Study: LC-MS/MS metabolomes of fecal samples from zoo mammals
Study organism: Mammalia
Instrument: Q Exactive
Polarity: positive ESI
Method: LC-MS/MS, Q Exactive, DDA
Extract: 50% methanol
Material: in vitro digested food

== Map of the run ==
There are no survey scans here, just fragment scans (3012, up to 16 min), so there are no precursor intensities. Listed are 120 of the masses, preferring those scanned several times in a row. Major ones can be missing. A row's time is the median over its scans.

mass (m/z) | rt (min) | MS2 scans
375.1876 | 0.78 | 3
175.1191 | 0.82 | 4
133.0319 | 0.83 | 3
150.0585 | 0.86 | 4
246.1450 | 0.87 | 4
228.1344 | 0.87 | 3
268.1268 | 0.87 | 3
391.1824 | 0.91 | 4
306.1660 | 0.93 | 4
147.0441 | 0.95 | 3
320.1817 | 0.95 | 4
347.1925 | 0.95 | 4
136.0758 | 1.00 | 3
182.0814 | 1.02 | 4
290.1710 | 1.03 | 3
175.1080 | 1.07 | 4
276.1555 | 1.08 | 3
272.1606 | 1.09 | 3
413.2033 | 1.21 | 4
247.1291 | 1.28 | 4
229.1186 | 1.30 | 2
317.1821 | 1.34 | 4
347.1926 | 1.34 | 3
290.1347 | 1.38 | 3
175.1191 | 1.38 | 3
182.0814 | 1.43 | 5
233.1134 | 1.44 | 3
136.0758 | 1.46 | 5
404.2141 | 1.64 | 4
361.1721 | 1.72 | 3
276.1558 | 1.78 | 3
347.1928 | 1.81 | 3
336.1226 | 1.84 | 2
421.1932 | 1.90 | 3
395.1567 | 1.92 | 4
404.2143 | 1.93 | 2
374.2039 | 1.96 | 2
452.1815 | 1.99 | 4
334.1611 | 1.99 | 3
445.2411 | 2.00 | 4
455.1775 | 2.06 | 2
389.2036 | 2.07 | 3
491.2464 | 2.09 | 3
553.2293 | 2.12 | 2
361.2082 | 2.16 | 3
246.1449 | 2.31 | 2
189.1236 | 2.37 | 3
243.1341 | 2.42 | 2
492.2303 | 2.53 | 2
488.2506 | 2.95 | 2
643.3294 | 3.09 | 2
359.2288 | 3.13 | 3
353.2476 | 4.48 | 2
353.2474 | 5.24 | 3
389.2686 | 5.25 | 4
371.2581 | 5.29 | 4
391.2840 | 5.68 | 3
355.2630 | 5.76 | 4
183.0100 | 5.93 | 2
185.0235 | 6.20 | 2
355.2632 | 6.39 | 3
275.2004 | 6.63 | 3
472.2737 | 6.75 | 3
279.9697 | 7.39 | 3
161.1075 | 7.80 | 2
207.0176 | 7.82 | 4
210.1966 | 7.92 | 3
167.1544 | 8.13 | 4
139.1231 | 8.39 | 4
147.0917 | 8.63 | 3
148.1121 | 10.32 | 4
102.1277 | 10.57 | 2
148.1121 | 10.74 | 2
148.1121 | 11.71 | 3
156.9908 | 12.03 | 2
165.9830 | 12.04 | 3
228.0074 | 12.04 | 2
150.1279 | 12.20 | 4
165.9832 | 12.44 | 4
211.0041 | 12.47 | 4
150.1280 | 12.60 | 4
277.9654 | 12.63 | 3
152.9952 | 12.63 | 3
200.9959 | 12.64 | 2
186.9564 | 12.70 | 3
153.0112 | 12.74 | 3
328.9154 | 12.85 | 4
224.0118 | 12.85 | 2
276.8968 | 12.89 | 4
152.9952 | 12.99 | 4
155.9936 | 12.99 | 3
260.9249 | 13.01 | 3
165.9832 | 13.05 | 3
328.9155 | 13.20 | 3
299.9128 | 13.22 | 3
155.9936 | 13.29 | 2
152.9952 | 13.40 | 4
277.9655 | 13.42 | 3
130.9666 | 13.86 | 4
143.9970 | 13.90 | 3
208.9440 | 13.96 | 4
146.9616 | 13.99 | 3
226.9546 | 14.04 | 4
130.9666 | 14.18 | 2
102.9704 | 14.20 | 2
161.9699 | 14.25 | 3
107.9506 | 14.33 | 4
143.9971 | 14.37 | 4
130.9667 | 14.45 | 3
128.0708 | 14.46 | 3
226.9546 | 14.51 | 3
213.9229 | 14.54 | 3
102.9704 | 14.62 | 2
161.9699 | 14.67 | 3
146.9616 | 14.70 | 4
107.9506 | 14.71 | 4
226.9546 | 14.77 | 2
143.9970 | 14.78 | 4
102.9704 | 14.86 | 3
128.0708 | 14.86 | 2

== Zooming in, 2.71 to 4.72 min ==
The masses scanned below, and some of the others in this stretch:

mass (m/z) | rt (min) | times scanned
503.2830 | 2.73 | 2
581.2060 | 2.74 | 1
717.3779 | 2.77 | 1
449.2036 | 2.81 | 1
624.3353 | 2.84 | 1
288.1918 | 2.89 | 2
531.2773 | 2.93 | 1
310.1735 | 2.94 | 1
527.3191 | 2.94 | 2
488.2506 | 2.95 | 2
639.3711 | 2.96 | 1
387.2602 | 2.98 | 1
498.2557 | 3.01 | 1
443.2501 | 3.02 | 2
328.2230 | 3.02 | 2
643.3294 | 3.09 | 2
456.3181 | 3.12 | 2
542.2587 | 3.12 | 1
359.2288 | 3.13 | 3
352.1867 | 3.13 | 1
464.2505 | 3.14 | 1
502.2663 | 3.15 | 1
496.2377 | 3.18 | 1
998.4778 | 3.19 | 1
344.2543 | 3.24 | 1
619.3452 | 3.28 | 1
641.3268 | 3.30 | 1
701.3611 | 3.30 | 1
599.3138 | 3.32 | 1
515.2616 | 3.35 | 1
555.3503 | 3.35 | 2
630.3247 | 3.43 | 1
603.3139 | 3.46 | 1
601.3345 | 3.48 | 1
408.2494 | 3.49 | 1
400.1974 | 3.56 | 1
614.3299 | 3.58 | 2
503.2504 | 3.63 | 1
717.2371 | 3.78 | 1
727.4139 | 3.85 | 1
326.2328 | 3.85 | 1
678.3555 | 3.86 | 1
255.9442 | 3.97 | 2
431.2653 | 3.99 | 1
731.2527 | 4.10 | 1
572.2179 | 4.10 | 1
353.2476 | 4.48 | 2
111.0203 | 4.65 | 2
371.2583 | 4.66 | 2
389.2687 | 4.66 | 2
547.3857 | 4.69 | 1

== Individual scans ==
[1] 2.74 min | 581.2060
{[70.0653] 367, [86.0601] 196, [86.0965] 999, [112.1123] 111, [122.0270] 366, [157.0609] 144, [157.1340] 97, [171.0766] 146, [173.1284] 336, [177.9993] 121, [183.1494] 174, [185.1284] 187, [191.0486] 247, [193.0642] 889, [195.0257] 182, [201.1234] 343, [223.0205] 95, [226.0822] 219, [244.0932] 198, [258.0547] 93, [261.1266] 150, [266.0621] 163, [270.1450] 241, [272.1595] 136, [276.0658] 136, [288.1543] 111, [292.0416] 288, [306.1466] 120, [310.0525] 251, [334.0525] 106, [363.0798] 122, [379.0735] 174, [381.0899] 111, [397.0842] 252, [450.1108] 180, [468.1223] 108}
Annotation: Likely formula C21H36N6O9S2 ([M+H]+, ion C21H37N6O9S2+). Estimated probability 0.95. Class: Polypeptides.
Peaks: 70.0653 C4H8N+; 86.0601 C4H8NO+; 86.0965 C5H12N+; 112.1123 C7H14N+; 122.0270 C3H8NO2S+; 157.0609 C6H9N2O3+; 157.1340 C8H17N2O+; 171.0766 C7H11N2O3+; 173.1284 C8H17N2O2+; 183.1494 C10H19N2O+; 185.1284 C9H17N2O2+; 201.1234 C9H17N2O3+; 226.0822 C9H12N3O4+; 270.1450 C12H20N3O4+; 334.0525 C11H16N3O5S2+; 363.0798 C12H19N4O5S2+; 379.0735 C12H19N4O6S2+; 381.0899 C12H21N4O6S2+; 397.0842 C12H21N4O7S2+; 450.1108 C15H24N5O7S2+; 468.1223 C15H26N5O8S2+
Possible structures for C21H36N6O9S2 [M+H]+ (probability): CC(C)CC1NC(=O)C(CO)NC(=O)C(CO)NC(=O)C(N)CSSCC(C(=O)O)NC(=O)C(C)NC1=O (in silico): 11%; not listed: 89%

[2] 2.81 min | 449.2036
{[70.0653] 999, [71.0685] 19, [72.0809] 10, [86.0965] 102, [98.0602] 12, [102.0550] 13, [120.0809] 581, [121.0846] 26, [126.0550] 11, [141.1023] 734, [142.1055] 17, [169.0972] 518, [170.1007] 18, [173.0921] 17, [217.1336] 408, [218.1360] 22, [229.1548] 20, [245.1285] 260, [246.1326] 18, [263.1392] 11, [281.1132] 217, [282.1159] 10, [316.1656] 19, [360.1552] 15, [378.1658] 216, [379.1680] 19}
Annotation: Likely formula C21H28N4O7 ([M+H]+, ion C21H29N4O7+). Estimated probability 1.00. Class: Polypeptides.
Peaks: 70.0653 C4H8N+; 86.0965 C5H12N+; 120.0809 C8H10N+; 141.1023 C7H13N2O+; 169.0972 C8H13N2O2+; 217.1336 C13H17N2O+; 245.1285 C14H17N2O2+; 281.1132 C13H17N2O5+; 378.1658 C18H24N3O6+
Possible structures for C21H28N4O7 [M+H]+ (probability): CC(N)C(=O)N1CCCC1C(=O)NC(Cc1ccccc1)C(=O)NC(CC(=O)O)C(=O)O (in silico): 22%; not listed: 78%

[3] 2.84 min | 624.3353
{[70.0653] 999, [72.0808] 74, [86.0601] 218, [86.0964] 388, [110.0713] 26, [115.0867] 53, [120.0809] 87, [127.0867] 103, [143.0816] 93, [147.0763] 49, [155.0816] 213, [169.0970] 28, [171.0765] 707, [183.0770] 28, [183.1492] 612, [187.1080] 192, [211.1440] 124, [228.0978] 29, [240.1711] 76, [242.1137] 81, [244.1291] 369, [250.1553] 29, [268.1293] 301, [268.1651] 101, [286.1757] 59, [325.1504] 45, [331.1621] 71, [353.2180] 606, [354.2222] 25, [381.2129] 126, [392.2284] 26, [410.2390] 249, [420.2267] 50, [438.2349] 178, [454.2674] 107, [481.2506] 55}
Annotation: Likely formula C28H45N7O9 ([M+H]+, ion C28H46N7O9+). Estimated probability 0.92.
Peaks: 70.0653 C4H8N+; 72.0808 C4H10N+; 86.0601 C4H8NO+; 86.0964 C5H12N+; 115.0867 C5H11N2O+; 120.0809 C8H10N+; 127.0867 C6H11N2O+; 143.0816 C6H11N2O2+; 147.0763 C5H11N2O3+; 155.0816 C7H11N2O2+; 171.0765 C7H11N2O3+; 183.1492 C10H19N2O+; 187.1080 C8H15N2O3+; 211.1440 C11H19N2O2+; 240.1711 C12H22N3O2+; 242.1137 C10H16N3O4+; 244.1291 C10H18N3O4+; 268.1293 C12H18N3O4+; 268.1651 C13H22N3O3+; 286.1757 C13H24N3O4+; 331.1621 C13H23N4O6+; 438.2349 C20H32N5O6+

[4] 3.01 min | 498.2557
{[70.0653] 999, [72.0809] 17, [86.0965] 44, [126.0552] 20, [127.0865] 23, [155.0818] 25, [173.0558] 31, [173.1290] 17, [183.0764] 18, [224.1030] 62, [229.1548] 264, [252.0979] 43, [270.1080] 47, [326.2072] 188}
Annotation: Likely formula C22H35N5O8 ([M+H]+, ion C22H36N5O8+). Estimated probability 0.99.
Peaks: 70.0653 C4H8N+; 86.0965 C5H12N+; 224.1030 C10H14N3O3+; 229.1548 C11H21N2O3+; 252.0979 C11H14N3O4+; 270.1080 C11H16N3O5+; 326.2072 C16H28N3O4+
Possible structures for C22H35N5O8 [M+H]+ (probability): CCC(C)C(NC(=O)C1CCCN1C(=O)C1CCCN1C(=O)CNC(=O)C(N)CC(=O)O)C(=O)O (in silico): 8%; CC(C)CC(NC(=O)C1CCCN1C(=O)C1CCCN1C(=O)CNC(=O)C(N)CC(=O)O)C(=O)O (in silico): 7%; not listed: 85%

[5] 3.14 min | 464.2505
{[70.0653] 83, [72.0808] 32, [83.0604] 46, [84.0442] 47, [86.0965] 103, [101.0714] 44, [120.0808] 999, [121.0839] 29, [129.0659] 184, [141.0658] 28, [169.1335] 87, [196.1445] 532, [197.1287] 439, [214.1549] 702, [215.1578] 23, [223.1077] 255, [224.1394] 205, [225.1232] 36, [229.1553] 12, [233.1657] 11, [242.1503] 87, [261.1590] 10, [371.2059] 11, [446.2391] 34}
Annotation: Likely formula C22H33N5O6 ([M+H]+, ion C22H34N5O6+). Estimated probability 1.00. Class: Polypeptides.
Peaks: 70.0653 C4H8N+; 83.0604 C4H7N2+; 84.0442 C4H6NO+; 86.0965 C5H12N+; 101.0714 C4H9N2O+; 120.0808 C8H10N+; 129.0659 C5H9N2O2+; 169.1335 C9H17N2O+; 196.1445 C10H18N3O+; 197.1287 C10H17N2O2+; 214.1549 C10H20N3O2+; 223.1077 C11H15N2O3+; 224.1394 C11H18N3O2+; 242.1503 C11H20N3O3+
Possible structures for C22H33N5O6 [M+H]+ (probability): CCC(C)C(NC(=O)C(N)CCC(N)=O)C(=O)NC(Cc1ccccc1)C(=O)NCC(=O)O (in silico): 16%; CC(C)CC(NC(=O)C(N)CCC(N)=O)C(=O)NC(Cc1ccccc1)C(=O)NCC(=O)O (in silico): 5%; not listed: 79%

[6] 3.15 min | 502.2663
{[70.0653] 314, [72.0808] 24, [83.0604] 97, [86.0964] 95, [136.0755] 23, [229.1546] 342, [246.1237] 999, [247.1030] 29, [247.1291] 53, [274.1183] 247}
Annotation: Ion formula C25H36N5O6+; adduct and structure open. Estimated probability 0.95.
Peaks: 70.0653 C4H8N+; 83.0604 C4H7N2+; 86.0964 C5H12N+; 229.1546 C11H21N2O3+; 246.1237 C13H16N3O2+; 274.1183 C14H16N3O3+

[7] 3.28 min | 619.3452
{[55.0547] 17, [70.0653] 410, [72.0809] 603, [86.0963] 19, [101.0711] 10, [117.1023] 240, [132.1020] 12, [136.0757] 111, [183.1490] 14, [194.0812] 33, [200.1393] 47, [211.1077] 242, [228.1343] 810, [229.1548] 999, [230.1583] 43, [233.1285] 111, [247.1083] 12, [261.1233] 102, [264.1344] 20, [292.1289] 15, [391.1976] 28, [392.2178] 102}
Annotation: Tentatively CCC(C)C(NC(=O)C(Cc1ccc(O)cc1)NC(=O)C(CCC(N)=O)NC(=O)C1CCCN1C(=O)C(N)C(C)C)C(=O)O or a related isomer (C30H46N6O8, [M+H]+). Estimated probability 0.52. Class: Polypeptides.
Peaks: 70.0653 C4H8N+; 72.0809 C4H10N+; 117.1023 C5H13N2O+; 136.0757 C8H10NO+; 200.1393 C9H18N3O2+; 211.1077 C10H15N2O3+; 228.1343 C10H18N3O3+; 229.1548 C11H21N2O3+; 233.1285 C13H17N2O2+; 261.1233 C14H17N2O3+; 392.2178 C20H30N3O5+

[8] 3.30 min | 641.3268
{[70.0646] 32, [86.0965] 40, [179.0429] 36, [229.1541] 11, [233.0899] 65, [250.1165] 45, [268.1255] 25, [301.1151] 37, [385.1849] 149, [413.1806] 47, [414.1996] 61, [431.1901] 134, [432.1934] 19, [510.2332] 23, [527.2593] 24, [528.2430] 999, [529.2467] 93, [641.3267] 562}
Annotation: Comes out with scan 7, and the two masses fit one molecule, C30H46N6O8, as [M+H]+ there and [M+Na]+ here. So this ion is probably C30H46N6NaO8+.
Peaks: 233.0899 C10H14N2NaO3+; 250.1165 C10H17N3NaO3+; 413.1806 C19H26N4NaO5+; 431.1901 C19H28N4NaO6+; 528.2430 C24H35N5NaO7+; 641.3267 C30H46N6NaO8+ (precursor)

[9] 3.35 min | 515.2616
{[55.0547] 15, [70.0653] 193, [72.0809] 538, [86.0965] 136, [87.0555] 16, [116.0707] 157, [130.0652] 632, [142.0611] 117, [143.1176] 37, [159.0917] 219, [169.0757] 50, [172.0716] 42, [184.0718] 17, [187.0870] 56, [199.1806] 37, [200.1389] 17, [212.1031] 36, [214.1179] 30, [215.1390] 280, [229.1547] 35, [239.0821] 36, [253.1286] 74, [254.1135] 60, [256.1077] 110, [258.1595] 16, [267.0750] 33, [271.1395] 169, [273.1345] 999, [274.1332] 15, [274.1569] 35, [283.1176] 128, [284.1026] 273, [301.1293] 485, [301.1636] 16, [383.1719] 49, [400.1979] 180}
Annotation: Likely formula C25H34N6O6 ([M+H]+, ion C25H35N6O6+). Estimated probability 0.99.
Peaks: 70.0653 C4H8N+; 72.0809 C4H10N+; 86.0965 C5H12N+; 116.0707 C5H10NO2+; 130.0652 C9H8N+; 142.0611 C5H8N3O2+; 159.0917 C10H11N2+; 169.0757 C11H9N2+; 172.0716 C6H10N3O3+; 187.0870 C11H11N2O+; 215.1390 C10H19N2O3+; 253.1286 C11H17N4O3+; 254.1135 C11H16N3O4+; 256.1077 C14H14N3O2+; 271.1395 C11H19N4O4+; 273.1345 C14H17N4O2+; 283.1176 C14H19O6+; 284.1026 C15H14N3O3+; 301.1293 C15H17N4O3+; 383.1719 C20H23N4O4+; 400.1979 C20H26N5O4+
Possible structures for C25H34N6O6 [M+H]+ (probability): CC(C)C(NC(=O)C(Cc1c[nH]c2ccccc12)NC(=O)C(N)CC(N)=O)C(=O)N1CCCC1C(=O)O (in silico): 23%; not listed: 77%

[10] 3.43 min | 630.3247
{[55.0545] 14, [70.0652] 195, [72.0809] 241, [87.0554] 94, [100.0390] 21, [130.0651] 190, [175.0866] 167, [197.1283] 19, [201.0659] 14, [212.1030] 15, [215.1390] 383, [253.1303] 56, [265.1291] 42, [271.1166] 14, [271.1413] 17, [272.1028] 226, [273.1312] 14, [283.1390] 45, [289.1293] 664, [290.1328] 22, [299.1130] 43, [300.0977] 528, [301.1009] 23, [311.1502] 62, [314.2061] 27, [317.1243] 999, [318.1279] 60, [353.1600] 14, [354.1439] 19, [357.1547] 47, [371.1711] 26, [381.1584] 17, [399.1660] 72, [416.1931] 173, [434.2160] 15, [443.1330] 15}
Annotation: Likely formula C30H43N7O8 ([M+H]+, ion C30H44N7O8+). Estimated probability 0.90. Class: Polypeptides.
Peaks: 70.0652 C4H8N+; 72.0809 C4H10N+; 87.0554 C3H7N2O+; 130.0651 C9H8N+; 175.0866 C10H11N2O+; 215.1390 C10H19N2O3+; 253.1303 C11H17N4O3+; 272.1028 C14H14N3O3+; 283.1390 C11H23O8+; 289.1293 C14H17N4O3+; 300.0977 C15H14N3O4+; 311.1502 C17H19N4O2+; 317.1243 C15H17N4O4+; 357.1547 C17H25O8+; 399.1660 C20H23N4O5+; 416.1931 C20H26N5O5+

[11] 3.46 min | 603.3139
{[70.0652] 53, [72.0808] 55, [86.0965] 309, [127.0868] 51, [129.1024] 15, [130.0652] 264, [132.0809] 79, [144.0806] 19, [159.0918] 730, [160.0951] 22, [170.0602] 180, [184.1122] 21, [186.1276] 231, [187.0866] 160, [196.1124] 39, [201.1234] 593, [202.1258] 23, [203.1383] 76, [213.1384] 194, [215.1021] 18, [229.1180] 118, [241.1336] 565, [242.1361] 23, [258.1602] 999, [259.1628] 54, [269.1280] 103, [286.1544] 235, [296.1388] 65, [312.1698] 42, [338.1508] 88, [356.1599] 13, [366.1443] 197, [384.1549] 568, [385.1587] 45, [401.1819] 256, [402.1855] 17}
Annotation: Likely formula C29H42N6O8 ([M+H]+, ion C29H43N6O8+). Estimated probability 0.99.
Peaks: 70.0652 C4H8N+; 72.0808 C4H10N+; 86.0965 C5H12N+; 127.0868 C6H11N2O+; 130.0652 C9H8N+; 132.0809 C9H10N+; 159.0918 C10H11N2+; 170.0602 C11H8NO+; 186.1276 C13H16N+; 187.0866 C11H11N2O+; 201.1234 C9H17N2O3+; 203.1383 C9H19N2O3+; 213.1384 C14H17N2+; 229.1180 C10H17N2O4+; 241.1336 C15H17N2O+; 258.1602 C15H20N3O+; 269.1280 C16H17N2O2+; 286.1544 C16H20N3O2+; 296.1388 C17H18N3O2+; 312.1698 C18H22N3O2+; 338.1508 C19H20N3O3+; 366.1443 C20H20N3O4+; 384.1549 C20H22N3O5+; 401.1819 C20H25N4O5+
Possible structures for C29H42N6O8 [M+H]+ (probability): CCC(C)C(NC(=O)C(CC(=O)O)NC(=O)C(NC(=O)C(N)Cc1c[nH]c2ccccc12)C(C)C)C(=O)NC(C)C(=O)O (in silico): 8%; CC(C)CC(NC(=O)C(CC(=O)O)NC(=O)C(NC(=O)C(N)Cc1c[nH]c2ccccc12)C(C)C)C(=O)NC(C)C(=O)O (in silico): 7%; not listed: 85%

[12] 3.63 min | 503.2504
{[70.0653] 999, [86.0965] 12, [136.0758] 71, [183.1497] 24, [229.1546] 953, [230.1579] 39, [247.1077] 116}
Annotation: Ion formula C25H35N4O7+; adduct and structure open. Estimated probability 1.00. Class: Polypeptides.
Peaks: 70.0653 C4H8N+; 136.0758 C8H10NO+; 229.1546 C11H21N2O3+; 247.1077 C13H15N2O3+

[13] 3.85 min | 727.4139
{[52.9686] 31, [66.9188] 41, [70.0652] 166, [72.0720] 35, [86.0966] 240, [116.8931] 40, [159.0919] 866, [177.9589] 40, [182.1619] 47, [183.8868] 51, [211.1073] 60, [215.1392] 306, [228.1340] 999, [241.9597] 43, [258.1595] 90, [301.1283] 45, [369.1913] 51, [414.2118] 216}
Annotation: Likely formula C36H54N8O8 ([M+H]+, ion C36H55N8O8+). Estimated probability 0.99.
Peaks: 70.0652 C4H8N+; 86.0966 C5H12N+; 159.0919 C10H11N2+; 211.1073 C10H15N2O3+; 215.1392 C10H19N2O3+; 228.1340 C10H18N3O3+; 258.1595 C15H20N3O+; 301.1283 C14H21O7+; 414.2118 C20H32NO8+

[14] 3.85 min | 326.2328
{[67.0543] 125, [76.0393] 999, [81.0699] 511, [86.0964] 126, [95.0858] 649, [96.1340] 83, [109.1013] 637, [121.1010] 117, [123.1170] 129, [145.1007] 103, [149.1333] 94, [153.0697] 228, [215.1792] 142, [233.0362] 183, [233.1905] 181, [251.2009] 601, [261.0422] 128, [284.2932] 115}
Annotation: Ion formula C18H32NO4+; adduct and structure open. Estimated probability 1.00. Class: Carboxylic acids and derivatives.
Peaks: 67.0543 C5H7+; 76.0393 C2H6NO2+; 81.0699 C6H9+; 86.0964 C5H12N+; 95.0858 C7H11+; 109.1013 C8H13+; 121.1010 C9H13+; 123.1170 C9H15+; 145.1007 C11H13+; 149.1333 C11H17+; 153.0697 C12H9+; 215.1792 C16H23+; 233.1905 C16H25O+; 251.2009 C16H27O2+

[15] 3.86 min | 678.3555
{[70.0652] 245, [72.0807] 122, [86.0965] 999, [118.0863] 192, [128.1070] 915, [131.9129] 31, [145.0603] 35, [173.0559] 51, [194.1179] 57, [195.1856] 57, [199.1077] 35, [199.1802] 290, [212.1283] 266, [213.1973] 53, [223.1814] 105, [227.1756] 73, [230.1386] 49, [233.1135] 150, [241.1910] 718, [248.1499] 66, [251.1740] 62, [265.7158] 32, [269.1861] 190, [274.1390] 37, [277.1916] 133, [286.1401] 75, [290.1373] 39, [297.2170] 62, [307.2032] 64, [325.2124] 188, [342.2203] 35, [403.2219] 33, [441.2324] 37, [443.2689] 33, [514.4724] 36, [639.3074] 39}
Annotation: Likely formula C29H51N5O13 ([M+H]+, ion C29H52N5O13+). Estimated probability 0.98. Class: Carboxylic acids and derivatives.
Peaks: 70.0652 C4H8N+; 72.0807 C4H10N+; 86.0965 C5H12N+; 118.0863 C5H12NO2+; 128.1070 C7H14NO+; 173.0559 C6H9N2O4+; 194.1179 C11H16NO2+; 195.1856 C12H23N2+; 199.1802 C11H23N2O+; 212.1283 C11H18NO3+; 223.1814 C13H23N2O+; 227.1756 C12H23N2O2+; 230.1386 C11H20NO4+; 233.1135 C9H17N2O5+; 241.1910 C13H25N2O2+; 269.1861 C14H25N2O3+; 277.1916 C16H25N2O2+; 286.1401 C12H20N3O5+; 297.2170 C16H29N2O3+; 325.2124 C17H29N2O4+

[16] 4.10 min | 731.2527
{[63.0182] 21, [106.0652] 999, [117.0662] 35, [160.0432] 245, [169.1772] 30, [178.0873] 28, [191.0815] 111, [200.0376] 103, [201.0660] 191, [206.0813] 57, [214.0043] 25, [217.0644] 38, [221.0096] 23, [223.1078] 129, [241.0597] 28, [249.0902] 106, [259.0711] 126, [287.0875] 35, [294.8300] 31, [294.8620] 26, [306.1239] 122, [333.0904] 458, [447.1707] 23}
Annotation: Ion formula C33H43N6O9S2+; adduct and structure open. Estimated probability 0.92. Class: Carboxylic acids and derivatives.
Peaks: 106.0652 C7H8N+; 160.0432 C6H10NO2S+; 191.0815 C10H11N2O2+; 200.0376 C8H10NO3S+; 206.0813 C11H12NO3+; 223.1078 C11H15N2O3+

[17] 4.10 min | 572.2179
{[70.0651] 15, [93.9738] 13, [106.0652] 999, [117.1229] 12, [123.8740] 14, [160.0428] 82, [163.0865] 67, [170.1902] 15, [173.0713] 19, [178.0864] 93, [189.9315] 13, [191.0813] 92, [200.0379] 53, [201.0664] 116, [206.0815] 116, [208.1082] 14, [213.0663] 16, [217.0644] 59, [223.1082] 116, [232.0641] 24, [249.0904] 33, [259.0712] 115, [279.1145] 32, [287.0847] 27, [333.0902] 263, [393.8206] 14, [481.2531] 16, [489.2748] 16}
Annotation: Likely formula C27H33N5O7S ([M+H]+, ion C27H34N5O7S+). Estimated probability 0.96.
Peaks: 106.0652 C7H8N+; 160.0428 C6H10NO2S+; 163.0865 C9H11N2O+; 178.0864 C10H12NO2+; 191.0813 C10H11N2O2+; 200.0379 C8H10NO3S+; 201.0664 C11H9N2O2+; 206.0815 C11H12NO3+; 223.1082 C11H15N2O3+

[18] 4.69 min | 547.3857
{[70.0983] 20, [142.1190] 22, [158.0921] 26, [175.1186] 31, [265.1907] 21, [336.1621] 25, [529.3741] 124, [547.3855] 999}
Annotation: Ion formula C30H51N4O5+; adduct and structure open. Estimated probability 0.90. Class: Steroids and steroid derivatives.
Peaks: 158.0921 C6H12N3O2+; 175.1186 C6H15N4O2+; 265.1907 C15H25N2O2+; 529.3741 C30H49N4O4+; 547.3855 C30H51N4O5+ (precursor)
Possible structures (probability): 7-oxoaspartylolithocholic acid, CC(CCC(=O)NC(CCCNC(=N)N)C(=O)O)C1CCC2C3C(=O)CC4CC(O)CCC4(C)C3CCC12C as [M+H]+: 10%; Arg-CA, CC(CCC(=O)NC(CCCNC(=N)N)C(=O)O)C1CCC2C3C(O)CC4CC(O)CCC4(C)C3CC(O)C12C as [M+H-H2O]+: 7%; CC(CCC(=O)NC(CCCNC(=N)N)C(=O)O)C1CCC2C3CCC4CC(O)CCC4(C)C3CC(=O)C12C as [M+H]+ (in silico): 6%; CC(CCC(=O)NC(CCCNC(=N)N)C(=O)O)C1CCC2C3CCC4CC(=O)CCC4(C)C3CC(O)C12C as [M+H]+ (in silico): 3%; CC(CCC(=O)NC(CCCNC(=N)N)C(=O)O)C1CCC2C3C(O)CC4CC(=O)CCC4(C)C3CCC12C as [M+H]+ (in silico): 3%; not listed: 71%

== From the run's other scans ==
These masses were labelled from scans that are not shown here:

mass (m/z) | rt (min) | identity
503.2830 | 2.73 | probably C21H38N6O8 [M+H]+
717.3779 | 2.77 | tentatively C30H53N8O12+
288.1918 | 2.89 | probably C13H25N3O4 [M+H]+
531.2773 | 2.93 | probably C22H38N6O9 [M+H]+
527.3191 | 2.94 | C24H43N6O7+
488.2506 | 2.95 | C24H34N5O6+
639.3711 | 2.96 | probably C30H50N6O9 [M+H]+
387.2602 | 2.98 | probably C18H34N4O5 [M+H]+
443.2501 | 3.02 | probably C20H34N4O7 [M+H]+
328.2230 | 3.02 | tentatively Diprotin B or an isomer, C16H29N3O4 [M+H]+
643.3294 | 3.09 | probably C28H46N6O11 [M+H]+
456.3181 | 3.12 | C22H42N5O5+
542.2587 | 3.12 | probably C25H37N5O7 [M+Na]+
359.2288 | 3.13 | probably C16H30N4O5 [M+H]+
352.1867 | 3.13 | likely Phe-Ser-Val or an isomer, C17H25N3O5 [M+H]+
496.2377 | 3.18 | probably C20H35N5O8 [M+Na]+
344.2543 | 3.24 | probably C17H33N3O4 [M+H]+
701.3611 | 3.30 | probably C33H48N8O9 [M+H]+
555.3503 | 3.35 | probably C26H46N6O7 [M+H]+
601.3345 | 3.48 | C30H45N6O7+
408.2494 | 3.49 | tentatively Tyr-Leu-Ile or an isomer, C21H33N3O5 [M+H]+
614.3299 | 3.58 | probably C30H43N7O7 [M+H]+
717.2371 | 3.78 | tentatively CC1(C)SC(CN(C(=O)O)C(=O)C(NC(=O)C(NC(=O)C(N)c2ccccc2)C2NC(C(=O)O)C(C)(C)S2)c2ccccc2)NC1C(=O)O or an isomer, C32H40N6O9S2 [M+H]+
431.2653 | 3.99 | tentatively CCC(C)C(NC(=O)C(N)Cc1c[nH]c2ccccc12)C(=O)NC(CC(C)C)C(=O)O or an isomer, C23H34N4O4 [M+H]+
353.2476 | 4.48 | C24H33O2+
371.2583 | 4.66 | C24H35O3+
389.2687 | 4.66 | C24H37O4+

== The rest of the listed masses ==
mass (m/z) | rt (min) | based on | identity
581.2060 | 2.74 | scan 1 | probably C21H36N6O9S2 [M+H]+
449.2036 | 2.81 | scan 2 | probably C21H28N4O7 [M+H]+
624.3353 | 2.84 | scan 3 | probably C28H45N7O9 [M+H]+
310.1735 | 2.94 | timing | probably [M+Na]+ of the molecule that gives 288.1918 (C13H25N3O4)
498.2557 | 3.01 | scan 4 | probably C22H35N5O8 [M+H]+
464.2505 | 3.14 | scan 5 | probably C22H33N5O6 [M+H]+
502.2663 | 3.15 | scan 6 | C25H36N5O6+
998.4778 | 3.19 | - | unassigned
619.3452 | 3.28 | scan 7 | tentatively CCC(C)C(NC(=O)C(Cc1ccc(O)cc1)NC(=O)C(CCC(N)=O)NC(=O)C1CCCN1C(=O)C(N)C(C)C)C(=O)O or an isomer, C30H46N6O8 [M+H]+
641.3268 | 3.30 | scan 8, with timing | probably [M+Na]+ of the molecule that gives 619.3452 (C30H46N6O8)
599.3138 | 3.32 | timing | probably [M+2Na-H]+ of the molecule that gives 555.3503 (C26H46N6O7)
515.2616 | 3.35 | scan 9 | probably C25H34N6O6 [M+H]+
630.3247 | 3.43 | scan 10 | probably C30H43N7O8 [M+H]+
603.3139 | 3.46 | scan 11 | probably C29H42N6O8 [M+H]+
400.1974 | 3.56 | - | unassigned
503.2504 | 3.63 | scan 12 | C25H35N4O7+
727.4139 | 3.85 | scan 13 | probably C36H54N8O8 [M+H]+
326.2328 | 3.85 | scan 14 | C18H32NO4+
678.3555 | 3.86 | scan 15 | probably C29H51N5O13 [M+H]+
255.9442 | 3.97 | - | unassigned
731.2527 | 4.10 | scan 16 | C33H43N6O9S2+
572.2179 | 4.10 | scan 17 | probably C27H33N5O7S [M+H]+
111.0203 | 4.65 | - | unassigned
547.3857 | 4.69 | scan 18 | C30H51N4O5+

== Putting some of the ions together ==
- At 2.89 min, 2 masses probably come from one molecule, C13H25N3O4: 288.1918 [M+H]+ and 310.1735 [M+Na]+.
- At 3.28 min, 2 masses probably come from one molecule, tentatively CCC(C)C(NC(=O)C(Cc1ccc(O)cc1)NC(=O)C(CCC(N)=O)NC(=O)C1CCCN1C(=O)C(N)C(C)C)C(=O)O or an isomer (C30H46N6O8): 619.3452 [M+H]+ and 641.3268 [M+Na]+.
- At 3.35 min, 2 masses probably come from one molecule, C26H46N6O7: 555.3503 [M+H]+ and 599.3138 [M+2Na-H]+.